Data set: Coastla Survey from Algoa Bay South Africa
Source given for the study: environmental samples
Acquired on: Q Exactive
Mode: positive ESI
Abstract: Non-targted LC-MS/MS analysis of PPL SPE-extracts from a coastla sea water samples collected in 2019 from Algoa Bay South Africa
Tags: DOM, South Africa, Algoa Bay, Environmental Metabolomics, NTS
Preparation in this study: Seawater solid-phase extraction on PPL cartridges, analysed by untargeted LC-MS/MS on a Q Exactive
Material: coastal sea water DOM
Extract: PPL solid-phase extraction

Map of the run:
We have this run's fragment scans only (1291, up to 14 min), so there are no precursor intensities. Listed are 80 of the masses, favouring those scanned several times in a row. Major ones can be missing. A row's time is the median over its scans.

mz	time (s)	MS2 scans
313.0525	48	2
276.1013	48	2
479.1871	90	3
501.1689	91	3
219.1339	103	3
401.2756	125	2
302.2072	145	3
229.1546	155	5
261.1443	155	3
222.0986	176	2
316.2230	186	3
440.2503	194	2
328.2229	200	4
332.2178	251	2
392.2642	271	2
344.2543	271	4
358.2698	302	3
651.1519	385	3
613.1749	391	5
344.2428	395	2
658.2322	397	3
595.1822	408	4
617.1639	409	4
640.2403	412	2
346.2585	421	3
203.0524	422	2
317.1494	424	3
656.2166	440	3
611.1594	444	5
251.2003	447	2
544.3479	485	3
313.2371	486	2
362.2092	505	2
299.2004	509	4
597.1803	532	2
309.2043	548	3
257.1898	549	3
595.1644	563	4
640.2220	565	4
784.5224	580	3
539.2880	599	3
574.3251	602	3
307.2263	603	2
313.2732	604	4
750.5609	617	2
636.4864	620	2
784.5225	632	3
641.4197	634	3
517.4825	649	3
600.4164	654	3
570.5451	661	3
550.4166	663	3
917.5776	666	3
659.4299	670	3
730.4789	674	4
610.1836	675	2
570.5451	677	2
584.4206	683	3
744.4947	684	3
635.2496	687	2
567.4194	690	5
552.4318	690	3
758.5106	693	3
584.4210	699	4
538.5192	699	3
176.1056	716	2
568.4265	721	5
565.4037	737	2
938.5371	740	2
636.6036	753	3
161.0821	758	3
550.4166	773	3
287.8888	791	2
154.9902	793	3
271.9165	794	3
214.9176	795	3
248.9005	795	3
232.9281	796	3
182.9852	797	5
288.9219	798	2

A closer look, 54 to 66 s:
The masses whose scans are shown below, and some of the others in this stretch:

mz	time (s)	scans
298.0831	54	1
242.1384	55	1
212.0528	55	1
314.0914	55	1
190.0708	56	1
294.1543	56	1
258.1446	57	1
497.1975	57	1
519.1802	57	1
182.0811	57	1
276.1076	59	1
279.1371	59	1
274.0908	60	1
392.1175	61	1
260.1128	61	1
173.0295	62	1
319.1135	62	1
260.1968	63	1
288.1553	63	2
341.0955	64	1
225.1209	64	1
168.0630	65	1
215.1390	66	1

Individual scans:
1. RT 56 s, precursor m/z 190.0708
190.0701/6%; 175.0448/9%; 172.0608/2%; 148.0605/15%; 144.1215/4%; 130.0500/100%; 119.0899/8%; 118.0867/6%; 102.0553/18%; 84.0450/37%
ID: Neutral formula C7H11NO5 ([M+H]+); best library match N-acetyl-dl-glutamic acid, SMILES CC(=O)NC(CCC(=O)O)C(=O)O. Compound class: Organic acids and derivatives / Carboxylic acids and derivatives.
Assigned peaks:
  190.0701 C7H12NO5+ precursor
  172.0608 C7H10NO4+ loss of H2O
  148.0605 C5H10NO4+ loss of C2H2O
  130.0500 C5H8NO3+ from *CC(NC(C)=O)C(=O)O
  102.0553 C4H8NO2+ loss of C3H4O3
  84.0450 C4H6NO+

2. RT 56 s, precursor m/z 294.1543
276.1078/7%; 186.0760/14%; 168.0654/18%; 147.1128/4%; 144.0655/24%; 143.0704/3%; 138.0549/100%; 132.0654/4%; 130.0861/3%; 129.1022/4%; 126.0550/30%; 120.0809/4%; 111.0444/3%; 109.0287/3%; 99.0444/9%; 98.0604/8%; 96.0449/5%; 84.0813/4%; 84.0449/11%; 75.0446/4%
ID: Ion formula probably C12H24NO7+. Class: Organooxygen compounds.
Assigned peaks:
  144.0655 C6H10NO3+
  138.0549 C7H8NO2+
  132.0654 C5H10NO3+
  126.0550 C6H8NO2+
  99.0444 C5H7O2+
  98.0604 C5H8NO+
  96.0449 C5H6NO+
  84.0813 C5H10N+
  84.0449 C4H6NO+
  75.0446 C3H7O2+

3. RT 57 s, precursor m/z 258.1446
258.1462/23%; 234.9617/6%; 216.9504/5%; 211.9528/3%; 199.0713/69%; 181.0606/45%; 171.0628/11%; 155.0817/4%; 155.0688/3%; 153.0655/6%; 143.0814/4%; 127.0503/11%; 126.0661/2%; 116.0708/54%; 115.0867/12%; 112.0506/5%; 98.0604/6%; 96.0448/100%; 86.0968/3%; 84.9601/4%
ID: Ion C11H20N3O4+, likely [M+H]+ of C11H19N3O4; structure open.
Assigned peaks:
  258.1462 C11H20N3O4+ precursor
  199.0713 C8H11N2O4+ loss of C3H9N
  181.0606 C8H9N2O3+
  155.0817 C7H11N2O2+
  153.0655 C7H9N2O2+
  127.0503 C5H7N2O2+
  116.0708 C5H10NO2+
  115.0867 C5H11N2O+
  112.0506 C4H6N3O+
  98.0604 C5H8NO+
  96.0448 C5H6NO+

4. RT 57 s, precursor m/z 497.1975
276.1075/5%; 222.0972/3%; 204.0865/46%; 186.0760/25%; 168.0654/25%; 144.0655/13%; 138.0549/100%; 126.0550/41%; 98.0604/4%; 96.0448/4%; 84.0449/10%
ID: Neutral formula C19H32N2O13 ([M+H]+); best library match (NAG)(NAM)-None, SMILES N(C(C)=O)C1C(OC2C(CO)OC(O)C(NC(C)=O)C2OC(C)C(=O)O)OC(CO)C(O)C1O. No standard was run, so an isomer is possible. Compound class: Organic oxygen compounds > Organooxygen compounds.
Assigned peaks:
  276.1075 C11H18NO7+ from *C1C(CO)OC(O)C(NC(C)=O)C1OC(C)C(=O)O
  204.0865 C8H14NO5+ HexNAc oxonium
  186.0760 C8H12NO4+
  168.0654 C8H10NO3+
  144.0655 C6H10NO3+
  138.0549 C7H8NO2+
  126.0550 C6H8NO2+
  98.0604 C5H8NO+
  84.0449 C4H6NO+

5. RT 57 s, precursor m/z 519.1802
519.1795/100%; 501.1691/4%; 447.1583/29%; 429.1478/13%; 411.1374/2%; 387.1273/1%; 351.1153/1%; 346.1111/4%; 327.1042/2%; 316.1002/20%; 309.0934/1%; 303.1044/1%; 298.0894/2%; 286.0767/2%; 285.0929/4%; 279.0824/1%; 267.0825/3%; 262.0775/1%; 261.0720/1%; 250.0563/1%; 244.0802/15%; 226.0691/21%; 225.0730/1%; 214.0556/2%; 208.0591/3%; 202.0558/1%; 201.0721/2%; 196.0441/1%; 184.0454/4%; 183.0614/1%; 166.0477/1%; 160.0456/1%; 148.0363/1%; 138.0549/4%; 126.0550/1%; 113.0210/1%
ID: Comes out with scan 4, and together they fit one molecule, C19H32N2O13, as [M+H]+ there and [M+Na]+ here. [M+Na]+ of C19H32N2O13, probably (NAG)(NAM)-None, CC(=O)NC1C(OC2C(CO)OC(O)C(NC(C)=O)C2OC(C)C(=O)O)OC(CO)C(O)C1O. Class: Organooxygen compounds.
Chance of each structure for C19H32N2O13 [M+Na]+:
  (NAG)(NAM)-None, CC(=O)NC1C(OC2C(CO)OC(O)C(NC(C)=O)C2OC(C)C(=O)O)OC(CO)C(O)C1O: 0.73
  CC(=O)NC(C=O)C(OC(C)C(=O)O)C(OC1OC(CO)C(O)C(O)C1NC(C)=O)C(O)CO: 0.10
  beta-MurNAc-(1->4)-GlcpNAc, CC(=O)NC1C(O)OC(CO)C(OC2OC(CO)C(O)C(OC(C)C(=O)O)C2NC(C)=O)C1O: 0.03
  other: 0.14
Assigned peaks:
  519.1795 C19H32N2NaO13+ precursor
  501.1691 C19H30N2NaO12+ loss of H2O
  447.1583 C16H28N2NaO11+ loss of C3H4O2
  429.1478 C16H26N2NaO10+ loss of C3H6O3
  411.1374 C16H24N2NaO9+
  387.1273 C15H24NaO10+
  346.1111 C12H21NNaO9+
  327.1042 C10H19N2O10+
  316.1002 C11H19NNaO8+
  309.0934 C10H17N2O9+
  303.1044 C8H19N2O10+
  298.0894 C11H17NNaO7+
  286.0767 C8H16NO10+
  285.0929 C8H17N2O9+
  267.0825 C8H15N2O8+
  244.0802 C8H15NNaO6+
  226.0691 C8H13NNaO5+
  214.0556 C5H12NO8+
  208.0591 C8H11NNaO4+
  201.0721 C4H13N2O7+
  184.0454 C4H10NO7+
  183.0614 C4H11N2O6+
  138.0549 C7H8NO2+

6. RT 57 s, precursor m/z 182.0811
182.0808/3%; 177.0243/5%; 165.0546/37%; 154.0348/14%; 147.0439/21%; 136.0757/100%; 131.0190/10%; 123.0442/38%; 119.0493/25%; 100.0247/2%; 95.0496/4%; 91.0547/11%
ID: Neutral formula C9H11NO3 ([M+H]+); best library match Tyrosine, SMILES NC(Cc1ccc(O)cc1)C(=O)O. No standard was run, so an isomer is possible. (Organic acids and derivatives / Carboxylic acids and derivatives).
Assigned peaks:
  182.0808 C9H12NO3+ precursor
  165.0546 C9H9O3+ loss of NH3
  147.0439 C9H7O2+ loss of H2O + NH3
  136.0757 C8H10NO+ loss of CH2O2
  123.0442 C7H7O2+ loss of C2H5NO
  119.0493 C8H7O+ loss of CH5NO2
  95.0496 C6H7O+ loss of C3H5NO2
  91.0547 C7H7+ loss of C2H5NO3

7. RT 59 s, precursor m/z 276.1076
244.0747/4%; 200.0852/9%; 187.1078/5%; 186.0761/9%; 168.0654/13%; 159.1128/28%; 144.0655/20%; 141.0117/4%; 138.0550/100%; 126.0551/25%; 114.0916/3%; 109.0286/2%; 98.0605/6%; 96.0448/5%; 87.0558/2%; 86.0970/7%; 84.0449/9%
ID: Ion formula C11H18NO7+; adduct and structure open. Class: Organooxygen compounds.
Assigned peaks:
  186.0761 C8H12NO4+ loss of C3H6O3
  168.0654 C8H10NO3+
  144.0655 C6H10NO3+
  138.0550 C7H8NO2+
  126.0551 C6H8NO2+
  98.0605 C5H8NO+
  96.0448 C5H6NO+
  86.0970 C5H12N+
  84.0449 C4H6NO+

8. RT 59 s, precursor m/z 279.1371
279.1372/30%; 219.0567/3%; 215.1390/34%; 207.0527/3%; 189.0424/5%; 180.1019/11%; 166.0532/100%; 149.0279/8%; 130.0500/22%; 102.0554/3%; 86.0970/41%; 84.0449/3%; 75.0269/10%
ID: Ion C11H23N2O4S+, likely [M+H]+ of C11H22N2O4S; structure open. Class: Carboxylic acids and derivatives.
Chance of each structure for C11H22N2O4S [M+H]+:
  Ile-Met(O), CCC(C)C(N)C(=O)NC(CC[S+](C)[O-])C(=O)O: 0.39
  CC(C)CC(N)C(=O)NC(CCS(C)=O)C(=O)O: 0.18
  other: 0.43
Assigned peaks:
  279.1372 C11H23N2O4S+ precursor
  215.1390 C10H19N2O3+ loss of CH4OS
  180.1019 C10H14NO2+
  166.0532 C5H12NO3S+
  149.0279 C5H9O3S+
  130.0500 C5H8NO3+
  86.0970 C5H12N+
  75.0269 C3H7S+

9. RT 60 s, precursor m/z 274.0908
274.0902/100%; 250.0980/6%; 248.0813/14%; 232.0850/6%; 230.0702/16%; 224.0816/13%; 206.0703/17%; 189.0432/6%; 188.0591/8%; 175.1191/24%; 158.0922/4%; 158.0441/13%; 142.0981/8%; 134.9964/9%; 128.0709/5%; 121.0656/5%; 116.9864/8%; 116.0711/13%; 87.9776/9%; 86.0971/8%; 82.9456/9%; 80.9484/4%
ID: Ion formula probably C10H13N5NaO3+. Another ion of the same compound would help confirm this.

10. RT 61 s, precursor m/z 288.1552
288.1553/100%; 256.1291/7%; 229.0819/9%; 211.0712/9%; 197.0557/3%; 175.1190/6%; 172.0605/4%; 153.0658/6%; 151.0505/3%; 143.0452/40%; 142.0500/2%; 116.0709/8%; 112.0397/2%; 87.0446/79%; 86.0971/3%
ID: Ion formula probably C12H22N3O5+. Another ion of the same compound would help confirm this.
Assigned peaks:
  288.1553 C12H22N3O5+ precursor
  256.1291 C11H18N3O4+ loss of CH4O
  229.0819 C9H13N2O5+ loss of C3H9N
  211.0712 C9H11N2O4+
  172.0605 C7H10NO4+
  153.0658 C7H9N2O2+
  143.0452 C5H7N2O3+
  116.0709 C5H10NO2+
  87.0446 C4H7O2+

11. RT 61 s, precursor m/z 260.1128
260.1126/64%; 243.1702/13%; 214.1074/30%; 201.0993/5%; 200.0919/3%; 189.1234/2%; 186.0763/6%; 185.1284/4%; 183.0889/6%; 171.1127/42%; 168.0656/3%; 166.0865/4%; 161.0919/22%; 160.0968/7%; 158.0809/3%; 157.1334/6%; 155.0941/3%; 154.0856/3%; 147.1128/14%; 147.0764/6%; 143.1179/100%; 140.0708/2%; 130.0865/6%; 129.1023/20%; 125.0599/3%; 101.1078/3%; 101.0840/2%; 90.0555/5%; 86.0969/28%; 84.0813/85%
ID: Ion formula probably C11H18NO6+.

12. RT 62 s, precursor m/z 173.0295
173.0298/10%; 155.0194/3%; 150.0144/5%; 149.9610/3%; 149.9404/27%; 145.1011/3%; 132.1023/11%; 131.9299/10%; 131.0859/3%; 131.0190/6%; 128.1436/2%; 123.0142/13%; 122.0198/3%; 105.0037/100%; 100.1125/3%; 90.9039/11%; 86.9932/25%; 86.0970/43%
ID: No confident formula. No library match.

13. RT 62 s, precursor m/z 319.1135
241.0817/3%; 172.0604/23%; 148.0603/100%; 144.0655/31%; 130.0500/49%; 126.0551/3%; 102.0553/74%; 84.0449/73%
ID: Tentatively CC(=O)NC(CCC(=O)O)C(=O)NC(CCC(=O)O)C(=O)O or a related isomer (C12H18N2O8, [M+H]+). Class: Carboxylic acids and derivatives.
Assigned peaks:
  172.0604 C7H10NO4+
  148.0603 C5H10NO4+
  144.0655 C6H10NO3+
  130.0500 C5H8NO3+
  102.0553 C4H8NO2+
  84.0449 C4H6NO+

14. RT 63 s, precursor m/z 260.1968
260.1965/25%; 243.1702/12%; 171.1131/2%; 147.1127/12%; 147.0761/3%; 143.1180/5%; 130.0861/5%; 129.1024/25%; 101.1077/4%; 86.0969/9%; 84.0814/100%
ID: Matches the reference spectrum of H-Lys-Leu-OH. Formula C12H25N3O3, ion [M+H]+, structure CC(C)CC(NC(=O)C(N)CCCCN)C(=O)O. Could also be Lysyl-Isoleucine (CCC(C)C(NC(=O)C(N)CCCCN)C(=O)O).
Assigned peaks:
  260.1965 C12H26N3O3+ precursor
  243.1702 C12H23N2O3+ loss of NH3
  147.1127 C6H15N2O2+
  147.0761 C5H11N2O3+
  130.0861 C6H12NO2+
  129.1024 C6H13N2O+
  101.1077 C5H13N2+
  86.0969 C5H12N+
  84.0814 C5H10N+

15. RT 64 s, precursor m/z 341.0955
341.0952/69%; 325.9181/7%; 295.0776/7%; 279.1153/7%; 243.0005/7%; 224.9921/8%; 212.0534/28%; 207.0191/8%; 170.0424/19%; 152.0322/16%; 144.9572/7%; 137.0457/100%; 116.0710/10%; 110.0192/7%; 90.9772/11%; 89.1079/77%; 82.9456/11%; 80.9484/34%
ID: Appears at about the same time as scan 13, and the two masses fit one molecule, C12H18N2O8, as [M+H]+ there and [M+Na]+ here. Tentatively CC(=O)NC(CCC(=O)O)C(=O)NC(CCC(=O)O)C(=O)O or a related isomer (C12H18N2O8, [M+Na]+). Class: Carboxylic acids and derivatives. Another ion of the same compound would help confirm this.
Assigned peaks:
  341.0952 C12H18N2NaO8+ precursor
  212.0534 C7H11NNaO5+
  170.0424 C5H9NNaO4+
  152.0322 C5H7NNaO3+
  116.0710 C5H10NO2+
  89.1079 C4H13N2+

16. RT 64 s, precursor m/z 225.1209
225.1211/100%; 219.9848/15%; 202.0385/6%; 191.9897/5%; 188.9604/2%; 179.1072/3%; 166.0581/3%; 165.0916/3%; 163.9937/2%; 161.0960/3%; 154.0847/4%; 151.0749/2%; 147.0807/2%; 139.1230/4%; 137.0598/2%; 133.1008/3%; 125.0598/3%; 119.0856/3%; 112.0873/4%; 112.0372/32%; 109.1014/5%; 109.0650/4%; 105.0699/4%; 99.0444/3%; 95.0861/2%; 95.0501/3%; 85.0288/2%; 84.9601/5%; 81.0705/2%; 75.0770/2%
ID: Small ions: 139.1230 C8H15N2+, 99.0444 C5H7O2+, 95.0861 C7H11+, 85.0288 C4H5O2+, 81.0705 C6H9+. No confident formula. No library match.

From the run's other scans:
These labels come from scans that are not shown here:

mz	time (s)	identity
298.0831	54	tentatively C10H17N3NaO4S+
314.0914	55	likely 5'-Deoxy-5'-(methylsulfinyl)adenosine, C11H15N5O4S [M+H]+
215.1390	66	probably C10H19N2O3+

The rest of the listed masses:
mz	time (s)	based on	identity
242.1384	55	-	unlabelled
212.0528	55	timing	probably [M+Na]+ of the molecule that gives 190.0708 (putatively N-acetyl-dl-glutamic acid)
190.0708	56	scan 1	putatively N-acetyl-dl-glutamic acid, C7H11NO5 [M+H]+
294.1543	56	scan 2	tentatively C12H24NO7+
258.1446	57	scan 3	probably C11H19N3O4 [M+H]+
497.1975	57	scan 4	putatively (NAG)(NAM)-None, C19H32N2O13 [M+H]+
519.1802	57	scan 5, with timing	probably [M+Na]+ of the molecule that gives 497.1975 (putatively (NAG)(NAM)-None)
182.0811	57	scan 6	putatively Tyrosine, C9H11NO3 [M+H]+
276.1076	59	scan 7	C11H18NO7+
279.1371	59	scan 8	probably C11H22N2O4S [M+H]+
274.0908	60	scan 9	tentatively C10H13N5NaO3+
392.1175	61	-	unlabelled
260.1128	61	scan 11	tentatively C11H18NO6+
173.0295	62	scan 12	unlabelled
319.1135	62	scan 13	tentatively CC(=O)NC(CCC(=O)O)C(=O)NC(CCC(=O)O)C(=O)O or an isomer, C12H18N2O8 [M+H]+
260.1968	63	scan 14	putatively H-Lys-Leu-OH or an isomer, C12H25N3O3 [M+H]+
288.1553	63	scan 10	tentatively C12H22N3O5+
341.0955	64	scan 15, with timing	probably [M+Na]+ of the molecule that gives 319.1135 (tentatively CC(=O)NC(CCC(=O)O)C(=O)NC(CCC(=O)O)C(=O)O or an isomer)
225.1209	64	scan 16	unlabelled
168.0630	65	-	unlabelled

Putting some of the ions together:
- At 56 s, 2 masses probably come from one molecule, putatively N-acetyl-dl-glutamic acid (C7H11NO5): 190.0708 [M+H]+ and 212.0528 [M+Na]+.
- At 57 s, 2 masses probably come from one molecule, putatively (NAG)(NAM)-None (C19H32N2O13): 497.1975 [M+H]+ and 519.1802 [M+Na]+.
- At 62 s, 2 masses probably come from one molecule, tentatively CC(=O)NC(CCC(=O)O)C(=O)NC(CCC(=O)O)C(=O)O or an isomer (C12H18N2O8): 319.1135 [M+H]+ and 341.0955 [M+Na]+.